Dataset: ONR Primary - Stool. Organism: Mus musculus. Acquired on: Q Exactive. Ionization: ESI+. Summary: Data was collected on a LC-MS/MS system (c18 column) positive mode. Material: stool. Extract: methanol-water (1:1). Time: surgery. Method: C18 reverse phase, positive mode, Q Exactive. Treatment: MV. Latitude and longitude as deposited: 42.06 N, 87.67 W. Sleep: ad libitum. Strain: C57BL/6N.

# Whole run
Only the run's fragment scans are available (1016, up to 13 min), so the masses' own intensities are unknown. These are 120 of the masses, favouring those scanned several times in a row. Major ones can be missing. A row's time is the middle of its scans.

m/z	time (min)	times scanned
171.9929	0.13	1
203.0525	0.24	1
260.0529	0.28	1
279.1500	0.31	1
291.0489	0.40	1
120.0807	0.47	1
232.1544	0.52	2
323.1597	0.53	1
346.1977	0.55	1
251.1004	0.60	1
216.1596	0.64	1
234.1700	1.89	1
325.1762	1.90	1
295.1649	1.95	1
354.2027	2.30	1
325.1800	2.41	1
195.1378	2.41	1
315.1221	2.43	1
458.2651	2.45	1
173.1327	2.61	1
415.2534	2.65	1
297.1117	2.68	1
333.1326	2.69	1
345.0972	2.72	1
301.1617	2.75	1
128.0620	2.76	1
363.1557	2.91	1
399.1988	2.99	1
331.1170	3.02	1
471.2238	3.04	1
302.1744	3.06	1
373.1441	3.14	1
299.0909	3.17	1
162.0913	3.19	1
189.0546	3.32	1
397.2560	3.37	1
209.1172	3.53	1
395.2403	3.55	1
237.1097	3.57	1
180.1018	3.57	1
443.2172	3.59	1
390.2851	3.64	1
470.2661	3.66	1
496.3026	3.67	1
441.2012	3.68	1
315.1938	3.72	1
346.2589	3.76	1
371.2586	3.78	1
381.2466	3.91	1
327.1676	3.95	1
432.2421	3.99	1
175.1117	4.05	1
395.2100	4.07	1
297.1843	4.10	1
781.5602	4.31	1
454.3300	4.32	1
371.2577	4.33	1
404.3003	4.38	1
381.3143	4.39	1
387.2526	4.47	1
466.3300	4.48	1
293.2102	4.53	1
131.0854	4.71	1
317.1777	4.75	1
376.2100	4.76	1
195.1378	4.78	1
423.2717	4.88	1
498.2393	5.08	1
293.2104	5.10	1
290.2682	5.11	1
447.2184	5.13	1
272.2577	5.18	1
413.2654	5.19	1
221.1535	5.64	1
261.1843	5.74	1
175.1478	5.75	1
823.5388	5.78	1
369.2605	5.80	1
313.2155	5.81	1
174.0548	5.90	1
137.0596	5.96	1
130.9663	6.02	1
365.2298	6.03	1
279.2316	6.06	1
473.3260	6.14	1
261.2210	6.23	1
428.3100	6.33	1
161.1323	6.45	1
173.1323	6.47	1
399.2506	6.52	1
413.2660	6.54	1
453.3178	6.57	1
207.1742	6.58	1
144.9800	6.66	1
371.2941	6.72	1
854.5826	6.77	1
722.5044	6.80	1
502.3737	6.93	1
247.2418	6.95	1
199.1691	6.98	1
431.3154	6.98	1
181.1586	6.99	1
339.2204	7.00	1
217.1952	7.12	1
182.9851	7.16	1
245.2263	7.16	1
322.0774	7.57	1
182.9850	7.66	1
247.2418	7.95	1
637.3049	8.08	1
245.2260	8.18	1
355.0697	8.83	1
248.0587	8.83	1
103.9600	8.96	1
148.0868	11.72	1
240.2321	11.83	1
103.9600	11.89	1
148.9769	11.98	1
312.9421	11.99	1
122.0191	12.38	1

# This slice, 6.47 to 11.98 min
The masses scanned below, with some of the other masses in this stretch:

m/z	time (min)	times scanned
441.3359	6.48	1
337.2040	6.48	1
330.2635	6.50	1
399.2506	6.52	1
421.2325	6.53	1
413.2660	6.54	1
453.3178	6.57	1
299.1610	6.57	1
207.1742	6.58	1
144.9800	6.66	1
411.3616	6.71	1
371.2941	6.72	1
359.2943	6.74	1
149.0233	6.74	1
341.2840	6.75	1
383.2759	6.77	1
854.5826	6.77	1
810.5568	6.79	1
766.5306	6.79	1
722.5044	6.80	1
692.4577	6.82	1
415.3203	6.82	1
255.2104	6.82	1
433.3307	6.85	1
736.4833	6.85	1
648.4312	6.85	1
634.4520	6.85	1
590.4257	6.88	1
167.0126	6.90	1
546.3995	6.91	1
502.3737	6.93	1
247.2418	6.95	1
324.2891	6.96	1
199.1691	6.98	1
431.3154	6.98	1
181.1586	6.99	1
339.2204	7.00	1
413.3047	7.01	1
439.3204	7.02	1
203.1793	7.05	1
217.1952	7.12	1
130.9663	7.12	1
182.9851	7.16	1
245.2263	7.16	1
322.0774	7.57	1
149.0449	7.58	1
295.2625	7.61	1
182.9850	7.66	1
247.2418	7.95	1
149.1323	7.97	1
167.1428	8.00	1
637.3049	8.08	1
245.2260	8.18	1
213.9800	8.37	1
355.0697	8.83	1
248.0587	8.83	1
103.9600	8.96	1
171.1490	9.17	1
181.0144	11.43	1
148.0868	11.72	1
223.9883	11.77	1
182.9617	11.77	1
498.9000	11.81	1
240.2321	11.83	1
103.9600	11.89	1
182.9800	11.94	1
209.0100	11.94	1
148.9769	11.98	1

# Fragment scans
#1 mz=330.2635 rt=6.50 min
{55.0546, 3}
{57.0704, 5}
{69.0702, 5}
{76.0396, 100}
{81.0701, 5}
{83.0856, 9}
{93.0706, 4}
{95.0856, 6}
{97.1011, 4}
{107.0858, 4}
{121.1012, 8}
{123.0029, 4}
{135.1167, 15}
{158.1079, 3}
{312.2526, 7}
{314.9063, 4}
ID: Formula C18H35NO4, ion [M+H]+. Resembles 3-hydroxyhexadecanoyl glycine (CCCCCCCCCCCCCC(O)CC(=O)NCC(=O)O) but not peak for peak; possibly an isomer. Branching and double-bond position are not determined by this spectrum. Belongs to Organic acids and derivatives / Carboxylic acids and derivatives.
Assigned peaks:
- m/z 55.0546 C4H7+
- m/z 57.0704 C4H9+
- m/z 69.0702 C5H9+
- m/z 76.0396 C2H6NO2+
- m/z 81.0701 C6H9+
- m/z 83.0856 C6H11+
- m/z 93.0706 C7H9+
- m/z 95.0856 C7H11+
- m/z 97.1011 C7H13+
- m/z 107.0858 C8H11+
- m/z 121.1012 C9H13+
- m/z 135.1167 C10H15+
- m/z 312.2526 C18H34NO3+ loss of H2O

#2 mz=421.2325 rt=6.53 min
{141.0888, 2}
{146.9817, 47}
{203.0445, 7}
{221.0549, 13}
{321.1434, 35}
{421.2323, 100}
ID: Ion C18H39NaO7P+, likely [M+Na]+ of C18H39O7P; structure open. (p = 1.00). Likely class: Organic phosphoric acids and derivatives.
Assigned peaks:
- m/z 146.9817 C2H5NaO4P+
- m/z 203.0445 C6H13NaO4P+
- m/z 221.0549 C6H15NaO5P+
- m/z 321.1434 C12H27NaO6P+ loss of C6H12O
- m/z 421.2323 C18H39NaO7P+ precursor
Chance of each structure for C18H39O7P [M+Na]+:
- Tri(butoxyethyl)phosphate, CCCCOCCOP(=O)(OCCOCCCC)OCCOCCCC, p=17%
- not listed, p=83%

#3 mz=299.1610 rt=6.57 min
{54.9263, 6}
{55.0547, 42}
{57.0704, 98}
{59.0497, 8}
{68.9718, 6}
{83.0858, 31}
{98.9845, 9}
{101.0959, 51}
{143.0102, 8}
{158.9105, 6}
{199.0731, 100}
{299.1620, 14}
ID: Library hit: Bis(2-butoxyethyl) hydrogen phosphate; C12H27O6P; [M+H]+; CCCCOCCOP(=O)(O)OCCOCCCC.
Assigned peaks:
- m/z 55.0547 C4H7+
- m/z 57.0704 C4H9+ (*CCCC)
- m/z 59.0497 C3H7O+
- m/z 83.0858 C6H11+
- m/z 98.9845 H4O4P+
- m/z 101.0959 C6H13O+ (*CCOCCCC)
- m/z 143.0102 C2H8O5P+ loss of C10H20O
- m/z 199.0731 C6H16O5P+ (*OP(=O)(O)OCCOCCCC)
- m/z 299.1620 C12H28O6P+ precursor

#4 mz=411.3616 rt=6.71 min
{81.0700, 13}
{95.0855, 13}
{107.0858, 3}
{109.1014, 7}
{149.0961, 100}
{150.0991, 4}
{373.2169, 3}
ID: Ion formula C29H47O+; adduct and structure open. (p = 0.92). Likely class: Prenol lipids.
Assigned peaks:
- m/z 81.0700 C6H9+
- m/z 95.0855 C7H11+
- m/z 109.1014 C8H13+
- m/z 149.0961 C10H13O+

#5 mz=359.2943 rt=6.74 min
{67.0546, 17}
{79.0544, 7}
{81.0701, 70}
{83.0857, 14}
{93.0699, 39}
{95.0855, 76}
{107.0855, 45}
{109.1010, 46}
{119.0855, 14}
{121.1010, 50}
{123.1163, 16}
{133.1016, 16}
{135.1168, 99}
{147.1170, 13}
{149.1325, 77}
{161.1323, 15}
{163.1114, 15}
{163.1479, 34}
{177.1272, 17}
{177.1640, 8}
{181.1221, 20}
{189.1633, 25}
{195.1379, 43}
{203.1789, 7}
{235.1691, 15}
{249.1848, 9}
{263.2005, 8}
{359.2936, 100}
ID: C24H40O3, seen as [M+H-H2O]+. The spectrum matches Lithocholic acid, CC(CCC(=O)O)C1CCC2C3CCC4CC(O)CCC4(C)C3CCC12C (MSI level 2). (Steroids and steroid derivatives).
Assigned peaks:
- m/z 67.0546 C5H7+
- m/z 79.0544 C6H7+
- m/z 81.0701 C6H9+
- m/z 83.0857 C6H11+
- m/z 93.0699 C7H9+
- m/z 95.0855 C7H11+
- m/z 107.0855 C8H11+
- m/z 109.1010 C8H13+
- m/z 119.0855 C9H11+
- m/z 121.1010 C9H13+
- m/z 123.1163 C9H15+
- m/z 133.1016 C10H13+
- m/z 135.1168 C10H15+
- m/z 147.1170 C11H15+
- m/z 149.1325 C11H17+
- m/z 161.1323 C12H17+ loss of C12H22O2
- m/z 163.1114 C11H15O+ loss of C13H24O
- m/z 163.1479 C12H19+ loss of C12H20O2
- m/z 177.1272 C12H17O+ loss of C12H22O
- m/z 177.1640 C13H21+ loss of C11H18O2
- m/z 181.1221 C11H17O2+ loss of C13H22
- m/z 189.1633 C14H21+ loss of C10H18O2
- m/z 195.1379 C12H19O2+ loss of C12H20
- m/z 203.1789 C15H23+ loss of C9H16O2
- m/z 235.1691 C15H23O2+ loss of C9H16
- m/z 249.1848 C16H25O2+ loss of C8H14
- m/z 263.2005 C17H27O2+ loss of C7H12
- m/z 359.2936 C24H39O2+ precursor

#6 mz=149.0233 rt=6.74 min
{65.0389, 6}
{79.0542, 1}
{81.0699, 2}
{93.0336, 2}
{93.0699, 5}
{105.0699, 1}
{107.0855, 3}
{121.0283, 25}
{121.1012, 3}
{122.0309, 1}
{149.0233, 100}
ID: Ion formula C8H5O3+; adduct and structure open. (p = 1.00).
Assigned peaks:
- m/z 65.0389 C5H5+ loss of C3O3
- m/z 93.0336 C6H5O+ loss of C2O2
- m/z 121.0283 C7H5O2+ loss of CO
- m/z 149.0233 C8H5O3+ precursor

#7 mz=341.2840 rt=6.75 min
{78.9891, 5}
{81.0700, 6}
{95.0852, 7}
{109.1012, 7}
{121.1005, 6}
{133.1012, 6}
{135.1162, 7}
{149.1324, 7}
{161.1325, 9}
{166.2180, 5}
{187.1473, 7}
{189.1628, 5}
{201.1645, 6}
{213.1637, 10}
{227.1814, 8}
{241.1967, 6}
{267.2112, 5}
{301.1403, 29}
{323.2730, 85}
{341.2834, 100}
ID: Ion formula C24H37O+; adduct and structure open. (p = 0.99).
Assigned peaks:
- m/z 81.0700 C6H9+
- m/z 95.0852 C7H11+
- m/z 109.1012 C8H13+
- m/z 121.1005 C9H13+
- m/z 133.1012 C10H13+
- m/z 135.1162 C10H15+
- m/z 149.1324 C11H17+ loss of C13H20O
- m/z 161.1325 C12H17+ loss of C12H20O
- m/z 187.1473 C14H19+ loss of C10H18O
- m/z 189.1628 C14H21+ loss of C10H16O
- m/z 201.1645 C15H21+ loss of C9H16O
- m/z 213.1637 C16H21+ loss of C8H16O
- m/z 267.2112 C20H27+ loss of C4H10O
- m/z 323.2730 C24H35+ loss of H2O
- m/z 341.2834 C24H37O+ precursor
Chance of each structure:
- C#CCC(C)C1CCC2C3CC=C4CC(O)CCC4(C)C3CCC12C as [M+H]+, p=6%
- CC(CCCO)C1CCC2C3C(=O)CC4CC(O)CCC4(C)C3CCC12C as [M+H-2H2O]+, p=6%
- Lithocholic acid, CC(CCC(=O)O)C1CCC2C3CCC4CC(O)CCC4(C)C3CCC12C as [M+H-2H2O]+, p=5%
- not listed, p=83%

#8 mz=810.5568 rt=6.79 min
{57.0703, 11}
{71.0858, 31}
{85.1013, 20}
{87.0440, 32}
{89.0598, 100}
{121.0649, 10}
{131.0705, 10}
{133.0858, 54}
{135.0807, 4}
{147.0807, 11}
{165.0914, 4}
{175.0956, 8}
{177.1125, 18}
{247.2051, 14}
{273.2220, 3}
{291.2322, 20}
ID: Ion C41H80NO14+, likely [M+NH4]+ of C41H76O14; structure open. (p = 0.94). Likely class: Phenol ethers.
Assigned peaks:
- m/z 57.0703 C4H9+
- m/z 71.0858 C5H11+
- m/z 85.1013 C6H13+
- m/z 87.0440 C4H7O2+
- m/z 89.0598 C4H9O2+
- m/z 121.0649 C8H9O+
- m/z 131.0705 C6H11O3+
- m/z 133.0858 C6H13O3+
- m/z 147.0807 C10H11O+
- m/z 165.0914 C10H13O2+
- m/z 175.0956 C8H15O4+
- m/z 177.1125 C8H17O4+
- m/z 247.2051 C17H27O+
- m/z 291.2322 C19H31O2+
Chance of each structure for C41H76O14 [M+NH4]+:
- CCCCCCCCCc1ccc(OCCOCCOCCOCCOCCOCCOCCOCCOCCOCCOCCOCCOCCO)cc1, p=46%
- CCCCCCC(C)(C)c1ccc(OCCOCCOCCOCCOCCOCCOCCOCCOCCOCCOCCOCCOCCO)cc1, p=7%
- CCC(C)CCC(CC)c1ccc(OCCOCCOCCOCCOCCOCCOCCOCCOCCOCCOCCOCCOCCO)cc1, p=5%
- CCCCCC(C)(CC)c1ccc(OCCOCCOCCOCCOCCOCCOCCOCCOCCOCCOCCOCCOCCO)cc1, p=4%
- not listed, p=38%

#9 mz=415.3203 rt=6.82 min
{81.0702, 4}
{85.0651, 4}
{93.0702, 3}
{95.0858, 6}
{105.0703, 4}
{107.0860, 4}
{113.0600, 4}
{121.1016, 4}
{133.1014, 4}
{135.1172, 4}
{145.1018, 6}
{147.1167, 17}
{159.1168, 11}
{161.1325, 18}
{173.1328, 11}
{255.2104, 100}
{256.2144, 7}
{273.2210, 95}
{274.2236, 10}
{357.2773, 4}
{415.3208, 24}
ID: Ion formula C27H43O3+; adduct and structure open. (p = 1.00).
Assigned peaks:
- m/z 81.0702 C6H9+
- m/z 95.0858 C7H11+
- m/z 105.0703 C8H9+
- m/z 107.0860 C8H11+
- m/z 121.1016 C9H13+
- m/z 133.1014 C10H13+
- m/z 145.1018 C11H13+
- m/z 147.1167 C11H15+
- m/z 159.1168 C12H15+
- m/z 161.1325 C12H17+
- m/z 173.1328 C13H17+
- m/z 255.2104 C19H27+ loss of C8H16O3
- m/z 273.2210 C19H29O+ loss of C8H14O2
- m/z 415.3208 C27H43O3+ precursor

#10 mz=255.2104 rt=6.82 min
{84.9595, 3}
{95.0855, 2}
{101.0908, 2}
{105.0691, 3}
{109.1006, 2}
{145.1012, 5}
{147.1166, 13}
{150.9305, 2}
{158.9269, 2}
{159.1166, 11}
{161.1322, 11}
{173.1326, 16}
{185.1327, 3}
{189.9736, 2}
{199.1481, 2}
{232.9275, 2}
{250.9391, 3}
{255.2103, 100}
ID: Ion formula C19H27+; adduct and structure open. (p = 1.00).
Assigned peaks:
- m/z 95.0855 C7H11+ loss of C12H16
- m/z 105.0691 C8H9+ loss of C11H18
- m/z 109.1006 C8H13+ loss of C11H14
- m/z 145.1012 C11H13+ loss of C8H14
- m/z 147.1166 C11H15+ loss of C8H12
- m/z 159.1166 C12H15+ loss of C7H12
- m/z 161.1322 C12H17+ loss of C7H10
- m/z 173.1326 C13H17+ loss of C6H10
- m/z 185.1327 C14H17+ loss of C5H10
- m/z 199.1481 C15H19+ loss of C4H8
- m/z 255.2103 C19H27+ precursor

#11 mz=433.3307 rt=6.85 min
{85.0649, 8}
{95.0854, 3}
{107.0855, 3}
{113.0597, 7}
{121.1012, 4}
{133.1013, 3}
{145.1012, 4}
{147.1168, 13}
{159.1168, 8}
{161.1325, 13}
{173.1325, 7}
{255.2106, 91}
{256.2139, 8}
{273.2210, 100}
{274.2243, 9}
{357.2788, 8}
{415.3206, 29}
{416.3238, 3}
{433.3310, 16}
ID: [M+H]+ of C27H44O4; a weak lead is Barbourgenin, CC1C2C(CC3C4CCC5CC(O)CCC5(C)C4CCC32C)OC12CCC(CO)CO2 or something close to it. (p = 0.50).
Assigned peaks:
- m/z 85.0649 C5H9O+
- m/z 113.0597 C6H9O2+
- m/z 145.1012 C11H13+
- m/z 147.1168 C11H15+
- m/z 159.1168 C12H15+
- m/z 161.1325 C12H17+
- m/z 173.1325 C13H17+
- m/z 255.2106 C19H27+ loss of C8H18O4
- m/z 273.2210 C19H29O+ loss of C8H16O3
- m/z 357.2788 C24H37O2+ loss of C3H8O2
- m/z 415.3206 C27H43O3+ loss of H2O
- m/z 433.3310 C27H45O4+ precursor

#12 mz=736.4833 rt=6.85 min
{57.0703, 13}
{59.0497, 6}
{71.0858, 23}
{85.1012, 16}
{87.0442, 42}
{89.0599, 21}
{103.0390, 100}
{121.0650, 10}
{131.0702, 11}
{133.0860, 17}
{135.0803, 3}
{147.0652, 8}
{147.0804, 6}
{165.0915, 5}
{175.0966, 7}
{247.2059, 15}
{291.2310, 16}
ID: Ion C37H70NO13+, likely [M+NH4]+ of C37H66O13; structure open. (p = 1.00). Likely class: Phenol ethers.
Assigned peaks:
- m/z 57.0703 C4H9+
- m/z 59.0497 C3H7O+
- m/z 71.0858 C5H11+
- m/z 85.1012 C6H13+
- m/z 87.0442 C4H7O2+
- m/z 89.0599 C4H9O2+
- m/z 103.0390 C4H7O3+
- m/z 121.0650 C8H9O+
- m/z 131.0702 C6H11O3+
- m/z 133.0860 C6H13O3+
- m/z 147.0652 C6H11O4+
- m/z 147.0804 C10H11O+
- m/z 165.0915 C10H13O2+
- m/z 175.0966 C8H15O4+
- m/z 247.2059 C17H27O+
- m/z 291.2310 C19H31O2+
Chance of each structure for C37H66O13 [M+NH4]+:
- CCCCCCCCCc1ccc(OCCOCCOCCOCCOCCOCCOCCOCCOCCOCCOCC(=O)O)cc1, p=45%
- CCC(C)CCC(CC)c1ccc(OCCOCCOCCOCCOCCOCCOCCOCCOCCOCCOCC(=O)O)cc1, p=7%
- not listed, p=48%

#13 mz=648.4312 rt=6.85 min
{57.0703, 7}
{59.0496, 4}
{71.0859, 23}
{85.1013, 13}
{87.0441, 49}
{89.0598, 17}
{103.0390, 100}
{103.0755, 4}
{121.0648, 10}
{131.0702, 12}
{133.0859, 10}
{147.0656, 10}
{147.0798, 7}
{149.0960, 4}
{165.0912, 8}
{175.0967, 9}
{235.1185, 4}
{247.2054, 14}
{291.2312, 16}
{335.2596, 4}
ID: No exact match. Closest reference: Nonoxynol-9, CCCCCCCCCc1ccc(OCCOCCOCCOCCOCCOCCOCCOCCOCCO)cc1 ([M+NH4]+ 634.4525), shifted by +13.9793 (+O -H2). Ion C33H62NO11+, neutral C33H58O11. Suggests CH2 oxidized to a carbonyl. The scaffold is a hypothesis.
Assigned peaks:
- m/z 57.0703 C4H9+
- m/z 71.0859 C5H11+
- m/z 85.1013 C6H13+
- m/z 87.0441 C4H7O2+
- m/z 89.0598 C4H9O2+
- m/z 103.0390 C4H7O3+
- m/z 121.0648 C8H9O+
- m/z 131.0702 C6H11O3+
- m/z 133.0859 C6H13O3+
- m/z 147.0656 C6H11O4+
- m/z 147.0798 C10H11O+
- m/z 149.0960 C10H13O+
- m/z 165.0912 C10H13O2+
- m/z 175.0967 C8H15O4+
- m/z 235.1185 C10H19O6+
- m/z 247.2054 C17H27O+
- m/z 291.2312 C19H31O2+
- m/z 335.2596 C21H35O3+

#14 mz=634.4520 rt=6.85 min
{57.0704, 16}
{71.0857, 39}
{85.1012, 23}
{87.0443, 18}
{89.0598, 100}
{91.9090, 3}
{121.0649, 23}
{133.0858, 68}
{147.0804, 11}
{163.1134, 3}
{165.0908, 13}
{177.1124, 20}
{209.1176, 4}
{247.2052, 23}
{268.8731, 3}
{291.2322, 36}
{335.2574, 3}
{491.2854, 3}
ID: [M+NH4]+, C33H60O10, CCCCCCCCCc1ccc(OCCOCCOCCOCCOCCOCCOCCOCCOCCO)cc1, Nonoxynol-9 [level 2]. (Benzenoids > Phenol ethers).
Assigned peaks:
- m/z 57.0704 C4H9+ (*CCCC)
- m/z 71.0857 C5H11+ (*CCCCC)
- m/z 85.1012 C6H13+ (*CCCCCC)
- m/z 87.0443 C4H7O2+
- m/z 89.0598 C4H9O2+ (*CCOCCO)
- m/z 121.0649 C8H9O+
- m/z 133.0858 C6H13O3+ (*CCOCCOCCO)
- m/z 147.0804 C10H11O+
- m/z 165.0908 C10H13O2+
- m/z 177.1124 C8H17O4+ (*CCOCCOCCOCCO)
- m/z 209.1176 C12H17O3+
- m/z 247.2052 C17H27O+ (*CCOc1ccc(CCCCCCCCC)cc1)
- m/z 291.2322 C19H31O2+ (*CCOCCOc1ccc(CCCCCCCCC)cc1)
- m/z 335.2574 C21H35O3+ (*CCOCCOCCOc1ccc(CCCCCCCCC)cc1)
- m/z 491.2854 C24H43O10+ (*c1ccc(OCCOCCOCCOCCOCCOCCOCCOCCOCCO)cc1)

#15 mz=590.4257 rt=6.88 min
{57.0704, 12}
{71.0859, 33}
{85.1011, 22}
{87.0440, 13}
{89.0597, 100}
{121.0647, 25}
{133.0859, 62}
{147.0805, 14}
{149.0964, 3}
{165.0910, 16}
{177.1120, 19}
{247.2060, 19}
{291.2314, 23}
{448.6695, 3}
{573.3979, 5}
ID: Ion C31H60NO9+, likely [M+NH4]+ of C31H56O9; structure open. (p = 0.98). Likely class: Phenol ethers.
Assigned peaks:
- m/z 57.0704 C4H9+
- m/z 71.0859 C5H11+
- m/z 85.1011 C6H13+
- m/z 87.0440 C4H7O2+
- m/z 121.0647 C8H9O+
- m/z 147.0805 C10H11O+
- m/z 165.0910 C10H13O2+
- m/z 247.2060 C17H27O+
- m/z 291.2314 C19H31O2+
- m/z 573.3979 C31H57O9+ loss of NH3
Chance of each structure for C31H56O9 [M+NH4]+:
- CCCCCCCCCc1ccc(OCCOCCOCCOCCOCCOCCOCCOCCO)cc1, p=42%
- CCCCCCC(C)(C)c1ccc(OCCOCCOCCOCCOCCOCCOCCOCCO)cc1, p=7%
- CCC(C)CCC(CC)c1ccc(OCCOCCOCCOCCOCCOCCOCCOCCO)cc1, p=3%
- not listed, p=48%

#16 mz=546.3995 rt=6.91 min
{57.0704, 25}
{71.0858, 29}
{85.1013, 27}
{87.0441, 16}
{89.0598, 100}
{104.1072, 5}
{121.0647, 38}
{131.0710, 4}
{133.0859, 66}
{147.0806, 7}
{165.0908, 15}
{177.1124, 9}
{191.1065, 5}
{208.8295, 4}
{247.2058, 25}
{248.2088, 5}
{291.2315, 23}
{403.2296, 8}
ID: Ion C29H56NO8+, likely [M+NH4]+ of C29H52O8; structure open. (p = 0.98). Likely class: Phenol ethers.
Assigned peaks:
- m/z 57.0704 C4H9+
- m/z 71.0858 C5H11+
- m/z 85.1013 C6H13+
- m/z 87.0441 C4H7O2+
- m/z 121.0647 C8H9O+
- m/z 131.0710 C6H11O3+
- m/z 147.0806 C10H11O+
- m/z 165.0908 C10H13O2+
- m/z 191.1065 C12H15O2+
- m/z 247.2058 C17H27O+
- m/z 291.2315 C19H31O2+
Chance of each structure for C29H52O8 [M+NH4]+:
- CCCCCCCCCc1ccc(OCCOCCOCCOCCOCCOCCOCCO)cc1, p=49%
- CCCCCCC(C)(C)c1ccc(OCCOCCOCCOCCOCCOCCOCCO)cc1, p=6%
- CCC(C)CCC(CC)c1ccc(OCCOCCOCCOCCOCCOCCOCCO)cc1, p=5%
- CC(C)CCCCCCc1ccc(OCCOCCOCCOCCOCCOCCOCCO)cc1, p=3%
- not listed, p=37%

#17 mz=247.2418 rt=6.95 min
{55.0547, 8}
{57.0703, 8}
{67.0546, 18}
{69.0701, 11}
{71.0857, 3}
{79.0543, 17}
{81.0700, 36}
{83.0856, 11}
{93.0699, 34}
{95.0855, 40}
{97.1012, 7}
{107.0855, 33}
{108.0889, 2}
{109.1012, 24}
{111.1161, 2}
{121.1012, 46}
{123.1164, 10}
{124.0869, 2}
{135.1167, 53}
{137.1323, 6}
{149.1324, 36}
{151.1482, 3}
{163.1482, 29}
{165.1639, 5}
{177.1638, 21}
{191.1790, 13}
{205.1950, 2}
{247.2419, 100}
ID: Ion formula C18H31+; adduct and structure open. (p = 1.00).
Assigned peaks:
- m/z 55.0547 C4H7+ loss of C14H24
- m/z 57.0703 C4H9+ loss of C14H22
- m/z 67.0546 C5H7+ loss of C13H24
- m/z 69.0701 C5H9+ loss of C13H22
- m/z 71.0857 C5H11+ loss of C13H20
- m/z 79.0543 C6H7+ loss of C12H24
- m/z 81.0700 C6H9+ loss of C12H22
- m/z 83.0856 C6H11+ loss of C12H20
- m/z 93.0699 C7H9+ loss of C11H22
- m/z 95.0855 C7H11+ loss of C11H20
- m/z 97.1012 C7H13+ loss of C11H18
- m/z 107.0855 C8H11+ loss of C10H20
- m/z 109.1012 C8H13+ loss of C10H18
- m/z 121.1012 C9H13+ loss of C9H18
- m/z 123.1164 C9H15+ loss of C9H16
- m/z 135.1167 C10H15+ loss of C8H16
- m/z 137.1323 C10H17+ loss of C8H14
- m/z 149.1324 C11H17+ loss of C7H14
- m/z 151.1482 C11H19+ loss of C7H12
- m/z 163.1482 C12H19+ loss of C6H12
- m/z 165.1639 C12H21+ loss of C6H10
- m/z 177.1638 C13H21+ loss of C5H10
- m/z 191.1790 C14H23+ loss of C4H8
- m/z 205.1950 C15H25+ loss of C3H6
- m/z 247.2419 C18H31+ precursor

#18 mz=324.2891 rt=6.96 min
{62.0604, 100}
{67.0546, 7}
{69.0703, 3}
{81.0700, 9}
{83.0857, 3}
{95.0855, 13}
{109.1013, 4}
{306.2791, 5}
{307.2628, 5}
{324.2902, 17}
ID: [M+H]+ of NAE 18:2, C20H37NO2. (p = 0.99).
Assigned peaks:
- m/z 62.0604 C2H8NO+
- m/z 67.0546 C5H7+
- m/z 81.0700 C6H9+
- m/z 95.0855 C7H11+
- m/z 109.1013 C8H13+
- m/z 306.2791 C20H36NO+ loss of H2O
- m/z 307.2628 C20H35O2+ loss of NH3
- m/z 324.2902 C20H38NO2+ precursor

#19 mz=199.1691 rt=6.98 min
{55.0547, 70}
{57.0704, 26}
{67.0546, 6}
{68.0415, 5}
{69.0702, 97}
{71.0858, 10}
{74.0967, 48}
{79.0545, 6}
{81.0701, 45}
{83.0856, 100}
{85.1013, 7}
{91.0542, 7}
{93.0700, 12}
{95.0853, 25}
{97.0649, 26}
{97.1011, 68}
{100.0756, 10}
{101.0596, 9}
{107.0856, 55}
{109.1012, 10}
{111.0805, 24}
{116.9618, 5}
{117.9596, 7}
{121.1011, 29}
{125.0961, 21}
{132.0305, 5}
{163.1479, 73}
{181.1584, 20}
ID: Ion formula C12H23O2+; adduct and structure open. (p = 1.00).
Assigned peaks:
- m/z 55.0547 C4H7+ loss of C8H16O2
- m/z 57.0704 C4H9+ loss of C8H14O2
- m/z 67.0546 C5H7+ loss of C7H16O2
- m/z 69.0702 C5H9+ loss of C7H14O2
- m/z 71.0858 C5H11+ loss of C7H12O2
- m/z 79.0545 C6H7+
- m/z 81.0701 C6H9+ loss of C6H14O2
- m/z 83.0856 C6H11+ loss of C6H12O2
- m/z 85.1013 C6H13+ loss of C6H10O2
- m/z 91.0542 C7H7+
- m/z 93.0700 C7H9+
- m/z 95.0853 C7H11+ loss of C5H12O2
- m/z 97.0649 C6H9O+ loss of C6H14O
- m/z 97.1011 C7H13+ loss of C5H10O2
- m/z 101.0596 C5H9O2+ loss of C7H14
- m/z 107.0856 C8H11+
- m/z 109.1012 C8H13+ loss of C4H10O2
- m/z 111.0805 C7H11O+ loss of C5H12O
- m/z 121.1011 C9H13+
- m/z 125.0961 C8H13O+ loss of C4H10O
- m/z 163.1479 C12H19+ loss of 2 H2O
- m/z 181.1584 C12H21O+ loss of H2O

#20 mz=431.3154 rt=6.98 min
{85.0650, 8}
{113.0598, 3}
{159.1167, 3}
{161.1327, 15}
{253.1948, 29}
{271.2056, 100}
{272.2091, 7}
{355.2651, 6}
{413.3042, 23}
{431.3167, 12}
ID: Ion formula C27H43O4+; adduct and structure open. (p = 1.00). Likely class: Steroids and steroid derivatives.
Assigned peaks:
- m/z 85.0650 C5H9O+
- m/z 161.1327 C12H17+
- m/z 253.1948 C19H25+ loss of C8H18O4
- m/z 271.2056 C19H27O+ loss of C8H16O3
- m/z 413.3042 C27H41O3+ loss of H2O
- m/z 431.3167 C27H43O4+ precursor

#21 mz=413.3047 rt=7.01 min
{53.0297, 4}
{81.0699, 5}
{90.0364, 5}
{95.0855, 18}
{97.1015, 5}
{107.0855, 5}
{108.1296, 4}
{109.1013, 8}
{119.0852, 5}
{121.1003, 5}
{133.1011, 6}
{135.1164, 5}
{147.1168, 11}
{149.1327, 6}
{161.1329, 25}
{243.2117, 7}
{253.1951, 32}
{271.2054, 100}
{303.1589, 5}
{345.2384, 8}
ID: Ion formula C27H41O3+; adduct and structure open. (p = 1.00).
Assigned peaks:
- m/z 81.0699 C6H9+
- m/z 95.0855 C7H11+
- m/z 97.1015 C7H13+
- m/z 107.0855 C8H11+
- m/z 109.1013 C8H13+
- m/z 119.0852 C9H11+
- m/z 121.1003 C9H13+
- m/z 133.1011 C10H13+
- m/z 135.1164 C10H15+
- m/z 147.1168 C11H15+
- m/z 149.1327 C11H17+
- m/z 161.1329 C12H17+
- m/z 243.2117 C18H27+ loss of C9H14O3
- m/z 253.1951 C19H25+ loss of C8H16O3
- m/z 271.2054 C19H27O+ loss of C8H14O2
Chance of each structure for C27H40O3 [M+H]+:
- C=C1CCC2(OC1)OC1CC3C4CC=C5CCCC(O)C5(C)C4CCC3(C)C1C2C, p=7%
- C=C1CCC2(OC1)OC1CC3C4CCC5CC(=O)CCC5(C)C4CCC3(C)C1C2C (in silico), p=6%
- C=C1CCC2(OC1)OC1CC3C4CC(=O)C5CCCCC5(C)C4CCC3(C)C1C2C, p=3%
- not listed, p=84%

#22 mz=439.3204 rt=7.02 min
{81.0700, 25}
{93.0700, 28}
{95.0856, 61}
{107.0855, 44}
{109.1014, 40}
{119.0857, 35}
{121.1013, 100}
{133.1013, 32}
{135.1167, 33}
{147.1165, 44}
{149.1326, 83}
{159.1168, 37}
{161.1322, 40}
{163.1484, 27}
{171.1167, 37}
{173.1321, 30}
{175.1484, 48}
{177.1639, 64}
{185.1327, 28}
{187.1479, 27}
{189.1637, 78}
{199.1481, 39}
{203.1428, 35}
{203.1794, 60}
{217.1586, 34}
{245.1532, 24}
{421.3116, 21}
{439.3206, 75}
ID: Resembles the [M+H-H2O]+ spectrum of a known compound (CC(=CCCC(C)C1CCC2(C)C3=CCC4C(C)(C)C(=O)CCC4(C)C3CCC12C)C(=O)O, m/z 437.3414); the precursor differs by +O -CH2. That gives C29H43O3+. The link is tentative.
Assigned peaks:
- m/z 81.0700 C6H9+
- m/z 93.0700 C7H9+
- m/z 95.0856 C7H11+
- m/z 107.0855 C8H11+
- m/z 109.1014 C8H13+
- m/z 119.0857 C9H11+
- m/z 121.1013 C9H13+
- m/z 133.1013 C10H13+
- m/z 135.1167 C10H15+
- m/z 147.1165 C11H15+
- m/z 149.1326 C11H17+
- m/z 159.1168 C12H15+
- m/z 161.1322 C12H17+
- m/z 163.1484 C12H19+
- m/z 171.1167 C13H15+
- m/z 173.1321 C13H17+
- m/z 175.1484 C13H19+
- m/z 185.1327 C14H17+
- m/z 187.1479 C14H19+
- m/z 189.1637 C14H21+
- m/z 203.1428 C14H19O+
- m/z 203.1794 C15H23+
- m/z 217.1586 C15H21O+
- m/z 439.3206 C29H43O3+ precursor

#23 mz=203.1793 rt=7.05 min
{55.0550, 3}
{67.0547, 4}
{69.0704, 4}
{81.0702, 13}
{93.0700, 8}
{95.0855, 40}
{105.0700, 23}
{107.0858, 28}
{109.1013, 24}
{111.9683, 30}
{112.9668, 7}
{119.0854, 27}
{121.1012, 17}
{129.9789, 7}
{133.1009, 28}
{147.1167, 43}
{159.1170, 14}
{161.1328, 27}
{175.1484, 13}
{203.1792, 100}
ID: Ion formula C15H23+; adduct and structure open. (p = 1.00).
Assigned peaks:
- m/z 55.0550 C4H7+ loss of C11H16
- m/z 67.0547 C5H7+ loss of C10H16
- m/z 69.0704 C5H9+ loss of C10H14
- m/z 81.0702 C6H9+ loss of C9H14
- m/z 93.0700 C7H9+ loss of C8H14
- m/z 95.0855 C7H11+ loss of C8H12
- m/z 105.0700 C8H9+ loss of C7H14
- m/z 107.0858 C8H11+ loss of C7H12
- m/z 109.1013 C8H13+ loss of C7H10
- m/z 119.0854 C9H11+ loss of C6H12
- m/z 121.1012 C9H13+ loss of C6H10
- m/z 133.1009 C10H13+ loss of C5H10
- m/z 147.1167 C11H15+ loss of C4H8
- m/z 159.1170 C12H15+ loss of C3H8
- m/z 161.1328 C12H17+ loss of C3H6
- m/z 175.1484 C13H19+ loss of C2H4
- m/z 203.1792 C15H23+ precursor

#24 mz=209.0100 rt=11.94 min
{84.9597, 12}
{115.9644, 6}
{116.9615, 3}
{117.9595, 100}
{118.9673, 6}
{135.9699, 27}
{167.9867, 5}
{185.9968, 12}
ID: Reads as inorganic or metal-containing ion. (p = 0.80)

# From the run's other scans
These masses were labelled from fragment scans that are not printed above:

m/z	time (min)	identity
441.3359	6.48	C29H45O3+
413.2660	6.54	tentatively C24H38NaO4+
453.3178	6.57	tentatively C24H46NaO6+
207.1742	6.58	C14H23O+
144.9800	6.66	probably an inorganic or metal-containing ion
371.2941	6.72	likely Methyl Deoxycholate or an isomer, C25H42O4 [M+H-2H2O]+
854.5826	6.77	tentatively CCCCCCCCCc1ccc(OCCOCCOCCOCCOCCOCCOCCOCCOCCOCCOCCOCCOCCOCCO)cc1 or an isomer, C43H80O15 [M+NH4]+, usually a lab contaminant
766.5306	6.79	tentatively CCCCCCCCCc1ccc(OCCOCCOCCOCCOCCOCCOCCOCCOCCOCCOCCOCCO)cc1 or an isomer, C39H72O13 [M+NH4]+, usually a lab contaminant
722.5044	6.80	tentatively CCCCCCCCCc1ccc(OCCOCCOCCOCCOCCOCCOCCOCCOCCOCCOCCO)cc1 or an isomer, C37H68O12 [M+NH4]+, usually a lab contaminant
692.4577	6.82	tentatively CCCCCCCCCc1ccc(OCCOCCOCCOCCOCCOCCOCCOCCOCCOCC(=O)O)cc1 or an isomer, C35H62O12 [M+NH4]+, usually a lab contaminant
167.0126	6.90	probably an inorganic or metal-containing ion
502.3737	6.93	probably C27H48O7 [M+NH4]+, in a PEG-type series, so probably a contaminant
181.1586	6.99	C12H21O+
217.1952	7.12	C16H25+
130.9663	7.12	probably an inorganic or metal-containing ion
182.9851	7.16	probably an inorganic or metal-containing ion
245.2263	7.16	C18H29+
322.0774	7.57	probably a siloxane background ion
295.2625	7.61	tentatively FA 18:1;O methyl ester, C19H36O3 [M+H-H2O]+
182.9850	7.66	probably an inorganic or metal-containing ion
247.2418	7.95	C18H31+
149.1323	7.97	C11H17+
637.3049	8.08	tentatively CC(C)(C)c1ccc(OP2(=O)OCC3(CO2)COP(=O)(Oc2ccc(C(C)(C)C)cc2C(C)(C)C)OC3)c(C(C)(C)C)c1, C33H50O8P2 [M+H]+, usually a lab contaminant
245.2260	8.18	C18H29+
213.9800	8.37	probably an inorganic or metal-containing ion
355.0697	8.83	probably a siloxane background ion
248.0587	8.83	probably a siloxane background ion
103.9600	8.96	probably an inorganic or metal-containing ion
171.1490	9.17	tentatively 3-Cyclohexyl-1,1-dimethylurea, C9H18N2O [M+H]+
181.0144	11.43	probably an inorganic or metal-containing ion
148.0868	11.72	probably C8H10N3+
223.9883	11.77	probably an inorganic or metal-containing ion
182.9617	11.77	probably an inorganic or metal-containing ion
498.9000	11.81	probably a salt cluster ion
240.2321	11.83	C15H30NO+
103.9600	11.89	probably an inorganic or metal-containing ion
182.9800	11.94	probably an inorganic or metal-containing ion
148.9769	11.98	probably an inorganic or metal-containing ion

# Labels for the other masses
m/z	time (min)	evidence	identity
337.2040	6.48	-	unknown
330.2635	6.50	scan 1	tentatively 3-hydroxyhexadecanoyl glycine or an isomer, C18H35NO4 [M+H]+
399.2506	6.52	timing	probably [M+H]+ of the molecule that gives 421.2325 (C18H39O7P)
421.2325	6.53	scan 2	probably C18H39O7P [M+Na]+
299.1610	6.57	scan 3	putatively Bis(2-butoxyethyl) hydrogen phosphate, C12H27O6P [M+H]+, usually a lab contaminant
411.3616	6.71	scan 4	C29H47O+
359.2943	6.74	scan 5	putatively Lithocholic acid, C24H40O3 [M+H-H2O]+
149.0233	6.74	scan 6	C8H5O3+
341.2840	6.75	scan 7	C24H37O+
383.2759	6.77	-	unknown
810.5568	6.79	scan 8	probably C41H76O14 [M+NH4]+, in a PEG-type series, so probably a contaminant
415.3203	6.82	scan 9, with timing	probably [M+H-H2O]+ of the molecule that gives 433.3307 (tentatively Barbourgenin or an isomer)
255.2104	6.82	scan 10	C19H27+
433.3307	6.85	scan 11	tentatively Barbourgenin or an isomer, C27H44O4 [M+H]+
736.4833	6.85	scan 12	probably C37H66O13 [M+NH4]+, in a PEG-type series, so probably a contaminant
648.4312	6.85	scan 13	probably C33H58O11 [M+NH4]+, in a PEG-type series, so probably a contaminant
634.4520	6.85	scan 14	putatively Nonoxynol-9, C33H60O10 [M+NH4]+, usually a lab contaminant
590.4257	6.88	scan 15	probably C31H56O9 [M+NH4]+, in a PEG-type series, so probably a contaminant
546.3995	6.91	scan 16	probably C29H52O8 [M+NH4]+, in a PEG-type series, so probably a contaminant
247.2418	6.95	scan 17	C18H31+
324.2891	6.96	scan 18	NAE 18:2, C20H37NO2 [M+H]+
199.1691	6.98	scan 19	C12H23O2+
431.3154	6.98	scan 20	C27H43O4+
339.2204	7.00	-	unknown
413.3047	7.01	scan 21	C27H41O3+
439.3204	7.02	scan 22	C29H43O3+
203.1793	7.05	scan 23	C15H23+
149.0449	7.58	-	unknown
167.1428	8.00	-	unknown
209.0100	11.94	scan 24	probably an inorganic or metal-containing ion

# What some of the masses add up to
- At 6.53 min, 2 masses probably come from one molecule, C18H39O7P: 421.2325 [M+Na]+ and 399.2506 [M+H]+.
- At 6.85 min, 2 masses probably come from one molecule, tentatively Barbourgenin or an isomer (C27H44O4): 433.3307 [M+H]+ and 415.3203 [M+H-H2O]+.